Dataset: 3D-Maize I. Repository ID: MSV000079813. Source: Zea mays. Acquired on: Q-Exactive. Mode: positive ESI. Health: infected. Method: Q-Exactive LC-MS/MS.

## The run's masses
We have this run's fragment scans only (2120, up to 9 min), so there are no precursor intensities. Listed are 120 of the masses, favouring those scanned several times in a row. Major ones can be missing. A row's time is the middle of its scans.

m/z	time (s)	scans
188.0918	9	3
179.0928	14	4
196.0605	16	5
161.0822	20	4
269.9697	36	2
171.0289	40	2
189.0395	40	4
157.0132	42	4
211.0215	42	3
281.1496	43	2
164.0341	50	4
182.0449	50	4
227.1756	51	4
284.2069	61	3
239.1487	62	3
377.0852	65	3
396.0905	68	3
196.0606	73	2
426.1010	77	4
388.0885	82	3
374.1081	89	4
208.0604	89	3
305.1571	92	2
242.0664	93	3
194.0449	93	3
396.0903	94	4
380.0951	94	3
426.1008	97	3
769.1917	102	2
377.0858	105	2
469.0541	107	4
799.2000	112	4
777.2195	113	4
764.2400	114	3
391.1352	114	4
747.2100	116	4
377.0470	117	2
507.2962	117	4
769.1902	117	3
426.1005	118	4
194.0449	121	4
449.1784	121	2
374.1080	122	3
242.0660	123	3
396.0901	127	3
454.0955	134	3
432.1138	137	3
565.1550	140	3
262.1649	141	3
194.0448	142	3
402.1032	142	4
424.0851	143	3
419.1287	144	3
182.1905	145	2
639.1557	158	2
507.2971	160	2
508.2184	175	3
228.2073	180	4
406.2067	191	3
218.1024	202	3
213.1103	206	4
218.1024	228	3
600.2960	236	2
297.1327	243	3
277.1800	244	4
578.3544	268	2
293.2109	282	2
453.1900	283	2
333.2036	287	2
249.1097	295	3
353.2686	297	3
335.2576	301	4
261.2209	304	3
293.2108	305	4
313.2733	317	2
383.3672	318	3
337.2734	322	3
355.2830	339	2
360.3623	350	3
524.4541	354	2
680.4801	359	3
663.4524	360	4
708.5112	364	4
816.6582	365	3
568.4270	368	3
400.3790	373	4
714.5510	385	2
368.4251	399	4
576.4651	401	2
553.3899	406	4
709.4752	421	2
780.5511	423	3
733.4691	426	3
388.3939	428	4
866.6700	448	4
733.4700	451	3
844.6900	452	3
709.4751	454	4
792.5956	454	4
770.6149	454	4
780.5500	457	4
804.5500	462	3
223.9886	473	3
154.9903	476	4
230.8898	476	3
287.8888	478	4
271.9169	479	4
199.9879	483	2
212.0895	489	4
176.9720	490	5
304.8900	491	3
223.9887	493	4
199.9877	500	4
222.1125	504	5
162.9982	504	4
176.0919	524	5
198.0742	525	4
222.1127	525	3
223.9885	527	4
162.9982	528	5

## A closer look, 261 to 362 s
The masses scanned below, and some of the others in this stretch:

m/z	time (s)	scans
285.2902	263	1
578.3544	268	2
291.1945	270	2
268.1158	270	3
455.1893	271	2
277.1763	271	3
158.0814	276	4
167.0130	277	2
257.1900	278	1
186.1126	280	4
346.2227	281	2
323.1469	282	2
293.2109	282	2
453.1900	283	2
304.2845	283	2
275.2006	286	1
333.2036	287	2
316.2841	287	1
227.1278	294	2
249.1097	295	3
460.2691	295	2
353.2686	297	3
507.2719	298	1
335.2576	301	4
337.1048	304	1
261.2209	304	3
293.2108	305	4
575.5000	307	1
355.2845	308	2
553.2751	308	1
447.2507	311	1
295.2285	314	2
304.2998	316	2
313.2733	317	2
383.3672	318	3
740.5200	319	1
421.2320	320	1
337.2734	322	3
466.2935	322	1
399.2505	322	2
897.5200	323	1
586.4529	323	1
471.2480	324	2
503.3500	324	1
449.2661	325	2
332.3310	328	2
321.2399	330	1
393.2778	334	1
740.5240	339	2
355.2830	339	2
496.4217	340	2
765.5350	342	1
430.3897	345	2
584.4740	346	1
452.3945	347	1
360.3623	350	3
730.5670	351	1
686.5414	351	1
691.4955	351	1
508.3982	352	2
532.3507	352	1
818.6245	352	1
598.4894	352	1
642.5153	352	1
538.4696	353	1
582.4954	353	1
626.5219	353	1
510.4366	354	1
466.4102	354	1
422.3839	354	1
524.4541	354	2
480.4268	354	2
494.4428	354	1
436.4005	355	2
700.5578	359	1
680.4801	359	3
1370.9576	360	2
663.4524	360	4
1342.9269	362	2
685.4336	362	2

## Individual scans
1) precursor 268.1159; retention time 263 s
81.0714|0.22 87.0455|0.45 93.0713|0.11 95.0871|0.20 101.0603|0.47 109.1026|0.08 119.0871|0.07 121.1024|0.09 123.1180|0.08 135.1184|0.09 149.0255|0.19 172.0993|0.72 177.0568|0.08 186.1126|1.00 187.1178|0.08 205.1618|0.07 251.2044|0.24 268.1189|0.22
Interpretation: Tentative composition C11H19NNaO5+. Another ion of the same compound would help confirm this.

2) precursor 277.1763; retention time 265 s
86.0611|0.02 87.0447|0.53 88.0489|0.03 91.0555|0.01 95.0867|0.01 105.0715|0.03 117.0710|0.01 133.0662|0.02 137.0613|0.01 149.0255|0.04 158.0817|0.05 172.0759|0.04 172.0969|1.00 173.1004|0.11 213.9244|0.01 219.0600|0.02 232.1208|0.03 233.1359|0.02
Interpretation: Tentative composition C12H25N2O5+.
Assigned peaks:
  172.0969 = C8H14NO3+
  158.0817 = C7H12NO3+
  87.0447 = C4H7O2+

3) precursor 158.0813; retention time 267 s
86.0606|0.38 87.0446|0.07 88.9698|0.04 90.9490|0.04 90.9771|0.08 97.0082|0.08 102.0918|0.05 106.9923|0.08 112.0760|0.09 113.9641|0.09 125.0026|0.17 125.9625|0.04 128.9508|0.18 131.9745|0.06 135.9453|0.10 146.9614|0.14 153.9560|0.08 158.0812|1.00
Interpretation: Tentative composition C7H12NO3+. Another ion of the same compound would help confirm this.

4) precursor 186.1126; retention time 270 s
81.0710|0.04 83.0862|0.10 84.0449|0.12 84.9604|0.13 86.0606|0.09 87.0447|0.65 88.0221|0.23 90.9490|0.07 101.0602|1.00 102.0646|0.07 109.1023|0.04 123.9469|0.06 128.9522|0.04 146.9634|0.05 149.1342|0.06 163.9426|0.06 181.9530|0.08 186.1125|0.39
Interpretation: Tentative composition C9H16NO3+.
Assigned peaks:
  186.1125 = precursor
  109.1023 = C8H13+ loss of CH3NO3
  101.0602 = C5H9O2+ loss of C4H7NO
  87.0447 = C4H7O2+ loss of C5H9NO
  86.0606 = C4H8NO+
  84.0449 = C4H6NO+
  83.0862 = C6H11+
  81.0710 = C6H9+

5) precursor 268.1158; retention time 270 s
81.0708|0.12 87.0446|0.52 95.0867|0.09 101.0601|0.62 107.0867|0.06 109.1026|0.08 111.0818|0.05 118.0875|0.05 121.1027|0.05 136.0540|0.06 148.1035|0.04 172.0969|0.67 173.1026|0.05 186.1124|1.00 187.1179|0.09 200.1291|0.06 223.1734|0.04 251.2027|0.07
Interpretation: Tentative composition C11H19NNaO5+. Another ion of the same compound would help confirm this.
Assigned peaks:
  200.1291 = C10H18NO3+ loss of CHNaO2
  186.1124 = C9H16NO3+ loss of C2H3NaO2
  172.0969 = C8H14NO3+ loss of C3H5NaO2
  118.0875 = C5H12NO2+
  107.0867 = C8H11+
  101.0601 = C5H9O2+
  95.0867 = C7H11+
  87.0446 = C4H7O2+
  81.0708 = C6H9+

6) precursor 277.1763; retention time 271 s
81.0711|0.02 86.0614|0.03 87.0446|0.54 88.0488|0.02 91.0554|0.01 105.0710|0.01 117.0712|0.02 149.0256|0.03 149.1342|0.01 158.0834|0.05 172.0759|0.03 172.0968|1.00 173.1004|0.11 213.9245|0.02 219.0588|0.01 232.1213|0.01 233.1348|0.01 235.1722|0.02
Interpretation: Tentative composition C12H25N2O5+.
Assigned peaks:
  172.0968 = C8H14NO3+
  87.0446 = C4H7O2+

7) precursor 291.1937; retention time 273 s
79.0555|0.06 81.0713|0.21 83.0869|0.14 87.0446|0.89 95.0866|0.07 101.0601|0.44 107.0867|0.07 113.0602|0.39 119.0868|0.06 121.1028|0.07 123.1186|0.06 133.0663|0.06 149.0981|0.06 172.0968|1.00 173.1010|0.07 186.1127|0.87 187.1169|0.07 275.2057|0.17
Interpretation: Tentative composition C18H27O3+.

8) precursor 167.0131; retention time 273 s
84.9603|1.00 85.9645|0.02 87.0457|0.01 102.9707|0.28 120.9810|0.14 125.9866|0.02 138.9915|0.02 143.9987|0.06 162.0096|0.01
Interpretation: Likely inorganic or metal-containing ion.

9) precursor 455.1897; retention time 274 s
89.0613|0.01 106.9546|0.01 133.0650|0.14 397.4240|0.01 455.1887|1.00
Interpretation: [M+Na]+ of C20H32O10; best candidate, uncertain: 1,4,7,14,17,20-hexaoxacyclohexacosane-8,13,21,26-tetrone, O=C1CCCCC(=O)OCCOCCOC(=O)CCCCC(=O)OCCOCCO1. Likely class: Carboxylic acids and derivatives. Another ion of the same compound would help confirm this.
Assigned peaks:
  455.1887 = precursor
  133.0650 = C9H9O+

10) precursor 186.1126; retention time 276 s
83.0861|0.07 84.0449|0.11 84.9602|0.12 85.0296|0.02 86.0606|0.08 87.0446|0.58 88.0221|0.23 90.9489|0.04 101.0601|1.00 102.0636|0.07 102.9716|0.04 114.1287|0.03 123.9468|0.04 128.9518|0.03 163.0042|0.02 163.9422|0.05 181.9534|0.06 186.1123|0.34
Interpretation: Tentative composition C9H16NO3+.
Assigned peaks:
  186.1123 = precursor
  101.0601 = C5H9O2+ loss of C4H7NO
  87.0446 = C4H7O2+ loss of C5H9NO
  86.0606 = C4H8NO+
  84.0449 = C4H6NO+
  83.0861 = C6H11+

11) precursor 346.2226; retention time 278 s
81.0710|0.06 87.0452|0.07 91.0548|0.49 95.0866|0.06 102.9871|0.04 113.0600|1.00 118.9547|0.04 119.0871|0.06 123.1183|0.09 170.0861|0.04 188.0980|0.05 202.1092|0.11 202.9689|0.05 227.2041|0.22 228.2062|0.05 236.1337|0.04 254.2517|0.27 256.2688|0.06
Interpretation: Ion C17H32NO6+, likely [M+NH4]+ of C17H28O6; structure open.
Assigned peaks:
  113.0600 = C6H9O2+
  95.0866 = C7H11+
  91.0548 = C7H7+
  87.0452 = C4H7O2+
  81.0710 = C6H9+
Possible structures for C17H28O6 [M+NH4]+ (probability):
  C=C(C)C(=O)OCCOCCCCCOCCOC(=O)C(=C)C (in silico), p=8%
  C=C(C)C(=O)OCCOCC(C)(C)COCCOC(=O)C(=C)C, p=3%
  something else, p=89%

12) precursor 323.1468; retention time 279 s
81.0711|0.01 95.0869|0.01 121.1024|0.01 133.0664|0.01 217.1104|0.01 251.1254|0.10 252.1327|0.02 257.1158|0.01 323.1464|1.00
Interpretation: Tentative composition C15H24NaO6+. A better scan would help confirm this.
Assigned peaks:
  323.1464 = precursor
  251.1254 = C12H20NaO4+ loss of C3H4O2
  121.1024 = C9H13+

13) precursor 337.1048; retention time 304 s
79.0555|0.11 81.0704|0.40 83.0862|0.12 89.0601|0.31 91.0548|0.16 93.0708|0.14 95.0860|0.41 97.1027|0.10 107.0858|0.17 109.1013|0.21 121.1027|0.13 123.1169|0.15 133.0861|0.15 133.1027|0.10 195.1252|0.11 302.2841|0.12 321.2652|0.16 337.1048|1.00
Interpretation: Ion C18H18NaO5+, likely [M+Na]+ of C18H18O5; structure open.
Assigned peaks:
  337.1048 = precursor
  109.1013 = C8H13+
  107.0858 = C8H11+
  95.0860 = C7H11+
  93.0708 = C7H9+
  91.0548 = C7H7+
  83.0862 = C6H11+
  81.0704 = C6H9+

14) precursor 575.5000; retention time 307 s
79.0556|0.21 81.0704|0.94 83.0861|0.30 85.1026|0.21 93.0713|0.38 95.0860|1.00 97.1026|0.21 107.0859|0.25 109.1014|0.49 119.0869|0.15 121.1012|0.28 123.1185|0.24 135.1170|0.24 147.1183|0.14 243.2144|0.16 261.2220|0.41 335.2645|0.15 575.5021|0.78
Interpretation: Fragments with one fitting formula: 135.1170 C10H15+, 121.1012 C9H13+, 109.1014 C8H13+, 107.0859 C8H11+, 95.0860 C7H11+, 83.0861 C6H11+, 81.0704 C6H9+.

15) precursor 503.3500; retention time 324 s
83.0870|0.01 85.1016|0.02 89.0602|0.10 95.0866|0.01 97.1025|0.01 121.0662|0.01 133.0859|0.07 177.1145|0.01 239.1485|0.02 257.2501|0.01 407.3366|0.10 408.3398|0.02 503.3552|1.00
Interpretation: Fragments with one fitting formula: 133.0859 C6H13O3+, 89.0602 C4H9O2+, 85.1016 C6H13+.

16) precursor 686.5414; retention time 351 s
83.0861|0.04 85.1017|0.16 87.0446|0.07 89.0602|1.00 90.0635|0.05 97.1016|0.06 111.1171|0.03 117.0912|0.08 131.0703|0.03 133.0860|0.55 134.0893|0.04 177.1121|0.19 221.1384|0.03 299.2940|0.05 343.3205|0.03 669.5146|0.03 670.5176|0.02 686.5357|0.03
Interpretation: [M+NH4]+ of C35H72O11; a weak lead is CCCCCCCCCCCCCCCOCCOCCOCCOCCOCCOCCOCCOCCOCCOCCO or something close to it. Likely class: Organooxygen compounds.
Assigned peaks:
  686.5357 = precursor
  299.2940 = C19H39O2+
  177.1121 = C8H17O4+
  133.0860 = C6H13O3+
  117.0912 = C6H13O2+
  97.1016 = C7H13+
  89.0602 = C4H9O2+
  87.0446 = C4H7O2+
  85.1017 = C6H13+
  83.0861 = C6H11+
Possible structures for C35H72O11 [M+NH4]+ (probability):
  CCCCCCCCCCCCCCCOCCOCCOCCOCCOCCOCCOCCOCCOCCOCCO, p=40%
  something else, p=60%

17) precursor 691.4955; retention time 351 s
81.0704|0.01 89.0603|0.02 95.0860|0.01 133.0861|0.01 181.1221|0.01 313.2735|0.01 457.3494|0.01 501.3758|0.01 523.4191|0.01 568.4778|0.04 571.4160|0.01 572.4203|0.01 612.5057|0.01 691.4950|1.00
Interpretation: Elutes with scan 16, and together they fit one molecule, C35H72O11, as [M+NH4]+ there and [M+Na]+ here. That would make the ion C35H72NaO11+.

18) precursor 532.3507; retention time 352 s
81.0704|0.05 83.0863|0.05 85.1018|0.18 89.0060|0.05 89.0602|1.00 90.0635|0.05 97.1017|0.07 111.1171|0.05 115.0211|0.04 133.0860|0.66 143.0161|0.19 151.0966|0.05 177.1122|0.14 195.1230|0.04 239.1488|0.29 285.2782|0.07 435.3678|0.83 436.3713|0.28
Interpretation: [M+NH4]+ of C24H50O9S; a weak lead is CCCCCCCCCCCCCCOCCOCCOCCOCCOCCOS(=O)(=O)O or something close to it. Likely class: Organic sulfuric acids and derivatives.
Assigned peaks:
  435.3678 = C24H51O6+ loss of H3NO3S
  239.1488 = C10H23O6+
  195.1230 = C8H19O5+
  177.1122 = C8H17O4+
  151.0966 = C6H15O4+
  143.0161 = C6H7O2S+
  133.0860 = C6H13O3+
  115.0211 = C5H7OS+
  111.1171 = C8H15+
  97.1017 = C7H13+
  89.0602 = C4H9O2+
  89.0060 = C3H5OS+
  85.1018 = C6H13+
  83.0863 = C6H11+
  81.0704 = C6H9+

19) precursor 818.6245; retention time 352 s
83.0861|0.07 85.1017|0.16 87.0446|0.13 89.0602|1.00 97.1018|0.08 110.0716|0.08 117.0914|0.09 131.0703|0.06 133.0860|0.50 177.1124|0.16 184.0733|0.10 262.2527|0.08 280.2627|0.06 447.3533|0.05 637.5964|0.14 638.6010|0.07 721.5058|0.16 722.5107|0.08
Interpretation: Ion C41H88NO14+, likely [M+NH4]+ of C41H84O14; structure open.
Assigned peaks:
  262.2527 = C18H32N+
  177.1124 = C8H17O4+
  133.0860 = C6H13O3+
  131.0703 = C6H11O3+
  117.0914 = C6H13O2+
  97.1018 = C7H13+
  89.0602 = C4H9O2+
  87.0446 = C4H7O2+
  85.1017 = C6H13+
  83.0861 = C6H11+
Possible structures for C41H84O14 [M+NH4]+ (probability):
  CCCCCCCCCCCCCCCOCCOCCOCCOCCOCCOCCOCCOCCOCCOCCOCCOCCOCCO, p=50%
  something else, p=50%

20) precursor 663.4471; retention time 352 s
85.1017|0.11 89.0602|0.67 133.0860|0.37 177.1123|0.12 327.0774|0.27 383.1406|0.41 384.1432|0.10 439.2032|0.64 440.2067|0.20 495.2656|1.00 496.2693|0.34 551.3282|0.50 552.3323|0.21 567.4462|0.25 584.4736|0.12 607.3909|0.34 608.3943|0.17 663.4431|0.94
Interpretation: Tentative composition C33H68KO10+. Another ion of the same compound would help confirm this.

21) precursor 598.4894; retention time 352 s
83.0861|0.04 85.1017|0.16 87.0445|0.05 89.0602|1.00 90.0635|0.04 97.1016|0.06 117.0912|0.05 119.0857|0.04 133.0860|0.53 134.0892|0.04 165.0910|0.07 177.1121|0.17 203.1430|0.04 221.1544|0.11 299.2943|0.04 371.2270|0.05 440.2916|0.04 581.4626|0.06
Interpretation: [M+NH4]+ of C31H64O9; a weak lead is CCCCCCCCCCCCCCCOCCOCCOCCOCCOCCOCCOCCOCCO or something close to it. Likely class: Organooxygen compounds.
Assigned peaks:
  581.4626 = C31H65O9+ loss of NH3
  371.2270 = C16H35O9+
  221.1544 = C14H21O2+
  165.0910 = C10H13O2+
  117.0912 = C6H13O2+
  97.1016 = C7H13+
  87.0445 = C4H7O2+
  85.1017 = C6H13+
  83.0861 = C6H11+

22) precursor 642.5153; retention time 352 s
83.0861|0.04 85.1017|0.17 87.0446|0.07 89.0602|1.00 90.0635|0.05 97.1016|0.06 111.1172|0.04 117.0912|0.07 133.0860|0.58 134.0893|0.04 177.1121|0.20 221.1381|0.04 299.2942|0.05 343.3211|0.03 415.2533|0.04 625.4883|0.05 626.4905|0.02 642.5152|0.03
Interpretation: [M+NH4]+ of C33H68O10; a weak lead is CCCCCCCCCCCCCCCOCCOCCOCCOCCOCCOCCOCCOCCOCCO or something close to it. Likely class: Organooxygen compounds.
Assigned peaks:
  642.5152 = precursor
  625.4883 = C33H69O10+ loss of NH3
  299.2942 = C19H39O2+
  221.1381 = C10H21O5+
  177.1121 = C8H17O4+
  133.0860 = C6H13O3+
  117.0912 = C6H13O2+
  97.1016 = C7H13+
  89.0602 = C4H9O2+
  87.0446 = C4H7O2+
  85.1017 = C6H13+
  83.0861 = C6H11+

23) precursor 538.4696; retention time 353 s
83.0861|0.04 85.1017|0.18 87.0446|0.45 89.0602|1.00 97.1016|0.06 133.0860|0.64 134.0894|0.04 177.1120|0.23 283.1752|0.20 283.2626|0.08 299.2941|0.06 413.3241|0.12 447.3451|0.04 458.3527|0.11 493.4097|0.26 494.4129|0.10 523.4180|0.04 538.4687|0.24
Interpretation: Tentative composition C29H64NO7+. The call may need more than this one scan.
Assigned peaks:
  538.4687 = precursor
  493.4097 = C27H57O7+ loss of C2H7N
  283.1752 = C12H27O7+
  97.1016 = C7H13+
  87.0446 = C4H7O2+
  85.1017 = C6H13+
  83.0861 = C6H11+
Possible structures for C29H60O7 [M+NH4]+ (probability):
  CCCCCCCCCCCCCCOCC(C)OCC(C)OCC(C)OCCOCCOCCO, p=22%
  something else, p=78%

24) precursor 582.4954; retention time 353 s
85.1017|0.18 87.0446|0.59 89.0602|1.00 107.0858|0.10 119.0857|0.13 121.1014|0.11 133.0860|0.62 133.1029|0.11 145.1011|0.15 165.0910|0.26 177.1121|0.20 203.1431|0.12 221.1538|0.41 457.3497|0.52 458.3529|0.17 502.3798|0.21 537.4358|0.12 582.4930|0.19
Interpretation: Ion C31H68NO8+, likely [M+NH4]+ of C31H64O8; structure open. A better scan would help confirm this.
Assigned peaks:
  582.4930 = precursor
  537.4358 = C29H61O8+ loss of C2H7N
  221.1538 = C14H21O2+
  203.1431 = C14H19O+
  165.0910 = C10H13O2+
  145.1011 = C11H13+
  121.1014 = C9H13+
  119.0857 = C9H11+
  107.0858 = C8H11+
  87.0446 = C4H7O2+
  85.1017 = C6H13+
Possible structures for C31H64O8 [M+NH4]+ (probability):
  CCCCCCCCCCCCCCCCCOCCOCCOCCOCCOCCOCCOCCO, p=33%
  something else, p=67%

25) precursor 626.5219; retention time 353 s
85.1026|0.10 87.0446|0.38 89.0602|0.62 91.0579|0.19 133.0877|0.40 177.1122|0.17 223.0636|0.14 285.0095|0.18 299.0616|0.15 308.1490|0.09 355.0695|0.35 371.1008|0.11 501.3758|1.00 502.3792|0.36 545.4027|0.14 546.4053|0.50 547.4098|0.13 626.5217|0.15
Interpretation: Ion formula C33H72NO9+; adduct and structure open. A better scan would help confirm this. Much of the strong signal is not assigned to this ion.

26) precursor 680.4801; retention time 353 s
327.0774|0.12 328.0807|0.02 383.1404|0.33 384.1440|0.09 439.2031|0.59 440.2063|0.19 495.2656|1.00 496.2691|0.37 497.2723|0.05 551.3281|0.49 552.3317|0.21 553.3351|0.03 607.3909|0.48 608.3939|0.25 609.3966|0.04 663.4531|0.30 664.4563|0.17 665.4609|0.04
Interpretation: [M+NH4]+ of C42H63O4P, probably Tris(2,4-di-tert-butylphenyl)phosphate, CC(C)(C)c1ccc(OP(=O)(Oc2ccc(C(C)(C)C)cc2C(C)(C)C)Oc2ccc(C(C)(C)C)cc2C(C)(C)C)c(C(C)(C)C)c1. Likely class: Organic phosphoric acids and derivatives.
Assigned peaks:
  663.4531 = C42H64O4P+ loss of NH3
  607.3909 = C38H56O4P+ loss of C4H11N
  551.3281 = C34H48O4P+
  495.2656 = C30H40O4P+
  439.2031 = C26H32O4P+
  383.1404 = C22H24O4P+
Possible structures for C42H63O4P [M+NH4]+ (probability):
  Tris(2,4-di-tert-butylphenyl)phosphate, CC(C)(C)c1ccc(OP(=O)(Oc2ccc(C(C)(C)C)cc2C(C)(C)C)Oc2ccc(C(C)(C)C)cc2C(C)(C)C)c(C(C)(C)C)c1, p=86%
  something else, p=14%

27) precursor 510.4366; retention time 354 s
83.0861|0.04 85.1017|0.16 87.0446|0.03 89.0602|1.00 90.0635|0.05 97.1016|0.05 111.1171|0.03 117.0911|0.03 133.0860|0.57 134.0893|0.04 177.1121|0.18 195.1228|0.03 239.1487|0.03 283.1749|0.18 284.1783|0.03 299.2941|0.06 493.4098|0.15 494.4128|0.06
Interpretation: [M+NH4]+ of C27H56O7; a weak lead is CCCCCCCCCCCCCCCOCCOCCOCCOCCOCCOCCO or something close to it. Likely class: Organooxygen compounds.
Assigned peaks:
  493.4098 = C27H57O7+ loss of NH3
  283.1749 = C12H27O7+
  97.1016 = C7H13+
  85.1017 = C6H13+

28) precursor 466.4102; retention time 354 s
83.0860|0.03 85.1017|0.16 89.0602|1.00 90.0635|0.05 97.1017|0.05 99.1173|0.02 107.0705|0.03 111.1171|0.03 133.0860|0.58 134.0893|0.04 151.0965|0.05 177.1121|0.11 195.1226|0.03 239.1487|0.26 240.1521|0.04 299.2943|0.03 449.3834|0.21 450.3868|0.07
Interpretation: [M+NH4]+ of C25H52O6; a weak lead is CCCCCCCCCCCCCCCOCCOCCOCCOCCOCCO or something close to it. Likely class: Organooxygen compounds.
Assigned peaks:
  449.3834 = C25H53O6+ loss of NH3
  239.1487 = C10H23O6+
  151.0965 = C6H15O4+
  97.1017 = C7H13+
  85.1017 = C6H13+

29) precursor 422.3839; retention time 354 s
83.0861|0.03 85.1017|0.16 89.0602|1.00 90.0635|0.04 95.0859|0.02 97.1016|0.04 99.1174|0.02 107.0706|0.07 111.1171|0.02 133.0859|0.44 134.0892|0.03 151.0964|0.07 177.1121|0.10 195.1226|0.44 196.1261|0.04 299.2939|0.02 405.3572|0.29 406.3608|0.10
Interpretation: [M+NH4]+ of C23H48O5; a weak lead is 2-[2-[2-(2-pentadecoxyethoxy)ethoxy]ethoxy]ethanol, CCCCCCCCCCCCCCCOCCOCCOCCOCCO or something close to it. Likely class: Organooxygen compounds.
Assigned peaks:
  405.3572 = C23H49O5+ loss of NH3
  195.1226 = C8H19O5+
  151.0964 = C6H15O4+
  107.0706 = C4H11O3+
  85.1017 = C6H13+

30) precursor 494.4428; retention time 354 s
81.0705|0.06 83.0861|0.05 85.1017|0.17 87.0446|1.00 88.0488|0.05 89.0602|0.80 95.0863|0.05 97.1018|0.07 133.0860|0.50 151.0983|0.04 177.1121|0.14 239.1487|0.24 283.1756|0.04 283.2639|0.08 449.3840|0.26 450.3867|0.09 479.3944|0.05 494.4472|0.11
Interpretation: Fragments with one fitting formula: 133.0860 C6H13O3+, 97.1018 C7H13+, 89.0602 C4H9O2+, 87.0446 C4H7O2+, 85.1017 C6H13+, 83.0861 C6H11+, 81.0705 C6H9+.

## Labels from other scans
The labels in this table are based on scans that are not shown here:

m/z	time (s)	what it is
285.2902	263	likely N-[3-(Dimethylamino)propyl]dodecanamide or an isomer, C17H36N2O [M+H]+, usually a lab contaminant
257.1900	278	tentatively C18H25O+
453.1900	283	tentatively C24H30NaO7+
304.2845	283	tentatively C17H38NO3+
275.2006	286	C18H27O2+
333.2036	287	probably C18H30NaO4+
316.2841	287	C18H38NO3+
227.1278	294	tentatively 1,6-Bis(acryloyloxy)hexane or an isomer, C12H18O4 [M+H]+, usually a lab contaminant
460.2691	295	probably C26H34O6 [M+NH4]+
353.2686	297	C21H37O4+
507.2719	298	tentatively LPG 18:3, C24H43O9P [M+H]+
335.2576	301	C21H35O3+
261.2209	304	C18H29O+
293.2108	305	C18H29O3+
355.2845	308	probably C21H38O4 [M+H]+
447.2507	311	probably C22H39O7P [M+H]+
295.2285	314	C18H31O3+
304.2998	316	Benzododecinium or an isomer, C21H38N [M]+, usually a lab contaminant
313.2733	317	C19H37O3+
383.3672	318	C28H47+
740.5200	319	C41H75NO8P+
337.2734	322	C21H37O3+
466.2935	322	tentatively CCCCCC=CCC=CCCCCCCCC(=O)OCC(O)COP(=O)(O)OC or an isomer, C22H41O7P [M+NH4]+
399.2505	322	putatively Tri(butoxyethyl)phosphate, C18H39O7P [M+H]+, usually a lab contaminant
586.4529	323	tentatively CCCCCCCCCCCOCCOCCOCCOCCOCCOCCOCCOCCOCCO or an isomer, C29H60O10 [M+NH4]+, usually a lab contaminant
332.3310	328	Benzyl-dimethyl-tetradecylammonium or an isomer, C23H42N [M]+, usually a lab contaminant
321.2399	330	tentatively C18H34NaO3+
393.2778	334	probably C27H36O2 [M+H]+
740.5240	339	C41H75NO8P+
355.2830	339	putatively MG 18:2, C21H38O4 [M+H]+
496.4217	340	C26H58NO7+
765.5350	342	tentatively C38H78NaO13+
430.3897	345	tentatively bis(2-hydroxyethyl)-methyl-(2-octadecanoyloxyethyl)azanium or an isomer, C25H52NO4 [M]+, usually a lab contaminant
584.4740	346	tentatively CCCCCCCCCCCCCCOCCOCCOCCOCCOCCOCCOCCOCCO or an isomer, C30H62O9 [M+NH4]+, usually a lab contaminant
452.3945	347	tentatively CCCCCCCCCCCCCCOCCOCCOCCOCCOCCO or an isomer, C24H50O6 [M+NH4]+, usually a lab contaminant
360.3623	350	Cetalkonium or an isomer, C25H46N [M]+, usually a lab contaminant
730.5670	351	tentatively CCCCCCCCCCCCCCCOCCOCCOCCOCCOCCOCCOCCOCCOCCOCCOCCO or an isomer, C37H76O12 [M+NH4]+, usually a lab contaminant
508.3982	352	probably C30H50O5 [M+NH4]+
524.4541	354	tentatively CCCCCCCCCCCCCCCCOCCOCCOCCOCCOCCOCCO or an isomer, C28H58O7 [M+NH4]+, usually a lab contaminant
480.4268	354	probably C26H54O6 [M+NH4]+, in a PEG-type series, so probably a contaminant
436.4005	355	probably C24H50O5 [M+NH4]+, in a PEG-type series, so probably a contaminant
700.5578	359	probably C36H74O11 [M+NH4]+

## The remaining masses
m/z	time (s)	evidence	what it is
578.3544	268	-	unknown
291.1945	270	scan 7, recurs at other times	tentatively C18H27O3+ (perhaps background, or a peak's tail)
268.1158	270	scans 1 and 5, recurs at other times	tentatively C11H19NNaO5+ (perhaps background, or a peak's tail)
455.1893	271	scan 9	tentatively 1,4,7,14,17,20-hexaoxacyclohexacosane-8,13,21,26-tetrone, C20H32O10 [M+Na]+, usually a lab contaminant
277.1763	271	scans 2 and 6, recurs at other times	tentatively C12H25N2O5+ (perhaps background, or a peak's tail)
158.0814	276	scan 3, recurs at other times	tentatively C7H12NO3+ (perhaps background, or a peak's tail)
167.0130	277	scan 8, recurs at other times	probably an inorganic or metal-containing ion (perhaps background, or a peak's tail)
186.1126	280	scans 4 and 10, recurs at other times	tentatively C9H16NO3+ (perhaps background, or a peak's tail)
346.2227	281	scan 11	probably C17H28O6 [M+NH4]+
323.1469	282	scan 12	tentatively C15H24NaO6+
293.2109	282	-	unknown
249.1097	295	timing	probably [M+Na]+ of the molecule that gives 227.1278 (tentatively 1,6-Bis(acryloyloxy)hexane or an isomer), usually a lab contaminant
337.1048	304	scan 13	probably C18H18O5 [M+Na]+
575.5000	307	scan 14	unknown
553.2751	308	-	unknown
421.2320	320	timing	probably [M+Na]+ of the molecule that gives 399.2505 (putatively Tri(butoxyethyl)phosphate), usually a lab contaminant
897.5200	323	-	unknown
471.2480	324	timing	probably [M+Na]+ of the molecule that gives 466.2935 (tentatively CCCCCC=CCC=CCCCCCCCC(=O)OCC(O)COP(=O)(O)OC or an isomer)
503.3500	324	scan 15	unknown
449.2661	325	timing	probably [M+H]+ of the molecule that gives 466.2935 (tentatively CCCCCC=CCC=CCCCCCCCC(=O)OCC(O)COP(=O)(O)OC or an isomer)
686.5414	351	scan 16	tentatively CCCCCCCCCCCCCCCOCCOCCOCCOCCOCCOCCOCCOCCOCCOCCO or an isomer, C35H72O11 [M+NH4]+, usually a lab contaminant
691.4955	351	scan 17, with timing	probably [M+Na]+ of the molecule that gives 686.5414 (C35H72O11), usually a lab contaminant
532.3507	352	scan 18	tentatively CCCCCCCCCCCCCCOCCOCCOCCOCCOCCOS(=O)(=O)O or an isomer, C24H50O9S [M+NH4]+, usually a lab contaminant
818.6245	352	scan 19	probably C41H84O14 [M+NH4]+
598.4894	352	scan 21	tentatively CCCCCCCCCCCCCCCOCCOCCOCCOCCOCCOCCOCCOCCO or an isomer, C31H64O9 [M+NH4]+, usually a lab contaminant
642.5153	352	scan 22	tentatively CCCCCCCCCCCCCCCOCCOCCOCCOCCOCCOCCOCCOCCOCCO or an isomer, C33H68O10 [M+NH4]+, usually a lab contaminant
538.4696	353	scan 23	tentatively C29H64NO7+, in a PEG-type series, so probably a contaminant
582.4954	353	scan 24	probably C31H64O8 [M+NH4]+, in a PEG-type series, so probably a contaminant
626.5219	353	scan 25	probably C33H72NO9+ (the spectrum may be mixed), in a PEG-type series, so probably a contaminant
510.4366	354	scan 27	tentatively CCCCCCCCCCCCCCCOCCOCCOCCOCCOCCOCCO or an isomer, C27H56O7 [M+NH4]+, usually a lab contaminant
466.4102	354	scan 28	tentatively CCCCCCCCCCCCCCCOCCOCCOCCOCCOCCO or an isomer, C25H52O6 [M+NH4]+, usually a lab contaminant
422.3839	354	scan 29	tentatively 2-[2-[2-(2-pentadecoxyethoxy)ethoxy]ethoxy]ethanol or an isomer, C23H48O5 [M+NH4]+, usually a lab contaminant
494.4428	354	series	likely a PEG-type polymer or detergent, one of a series with steps of C2H4O
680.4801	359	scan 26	likely Tris(2,4-di-tert-butylphenyl)phosphate, C42H63O4P [M+NH4]+, usually a lab contaminant
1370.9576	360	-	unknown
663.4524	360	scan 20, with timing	tentatively C33H68KO10+, though it may just be [M+H]+ of the molecule that gives 680.4801 (likely Tris(2,4-di-tert-butylphenyl)phosphate), usually a lab contaminant
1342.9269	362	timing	probably [2M+NH4]+ of the molecule that gives 680.4801 (likely Tris(2,4-di-tert-butylphenyl)phosphate), usually a lab contaminant
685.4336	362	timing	probably [M+Na]+ of the molecule that gives 680.4801 (likely Tris(2,4-di-tert-butylphenyl)phosphate), usually a lab contaminant

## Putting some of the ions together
- At 294 s, 2 masses probably come from one molecule, tentatively 1,6-Bis(acryloyloxy)hexane or an isomer (C12H18O4), usually a lab contaminant: 227.1278 [M+H]+ and 249.1097 [M+Na]+.
- At 322 s, 3 masses probably come from one molecule, tentatively CCCCCC=CCC=CCCCCCCCC(=O)OCC(O)COP(=O)(O)OC or an isomer (C22H41O7P): 466.2935 [M+NH4]+, 449.2661 [M+H]+ and 471.2480 [M+Na]+.
- At 322 s, 2 masses probably come from one molecule, putatively Tri(butoxyethyl)phosphate (C18H39O7P), usually a lab contaminant: 399.2505 [M+H]+ and 421.2320 [M+Na]+.
- At 351 s, 2 masses probably come from one molecule, tentatively CCCCCCCCCCCCCCCOCCOCCOCCOCCOCCOCCOCCOCCOCCOCCO or an isomer (C35H72O11), usually a lab contaminant: 686.5414 [M+NH4]+ and 691.4955 [M+Na]+.
- At 359 s, 3 masses probably come from one molecule, likely Tris(2,4-di-tert-butylphenyl)phosphate (C42H63O4P), usually a lab contaminant: 680.4801 [M+NH4]+, 685.4336 [M+Na]+ and 1342.9269 [2M+NH4]+.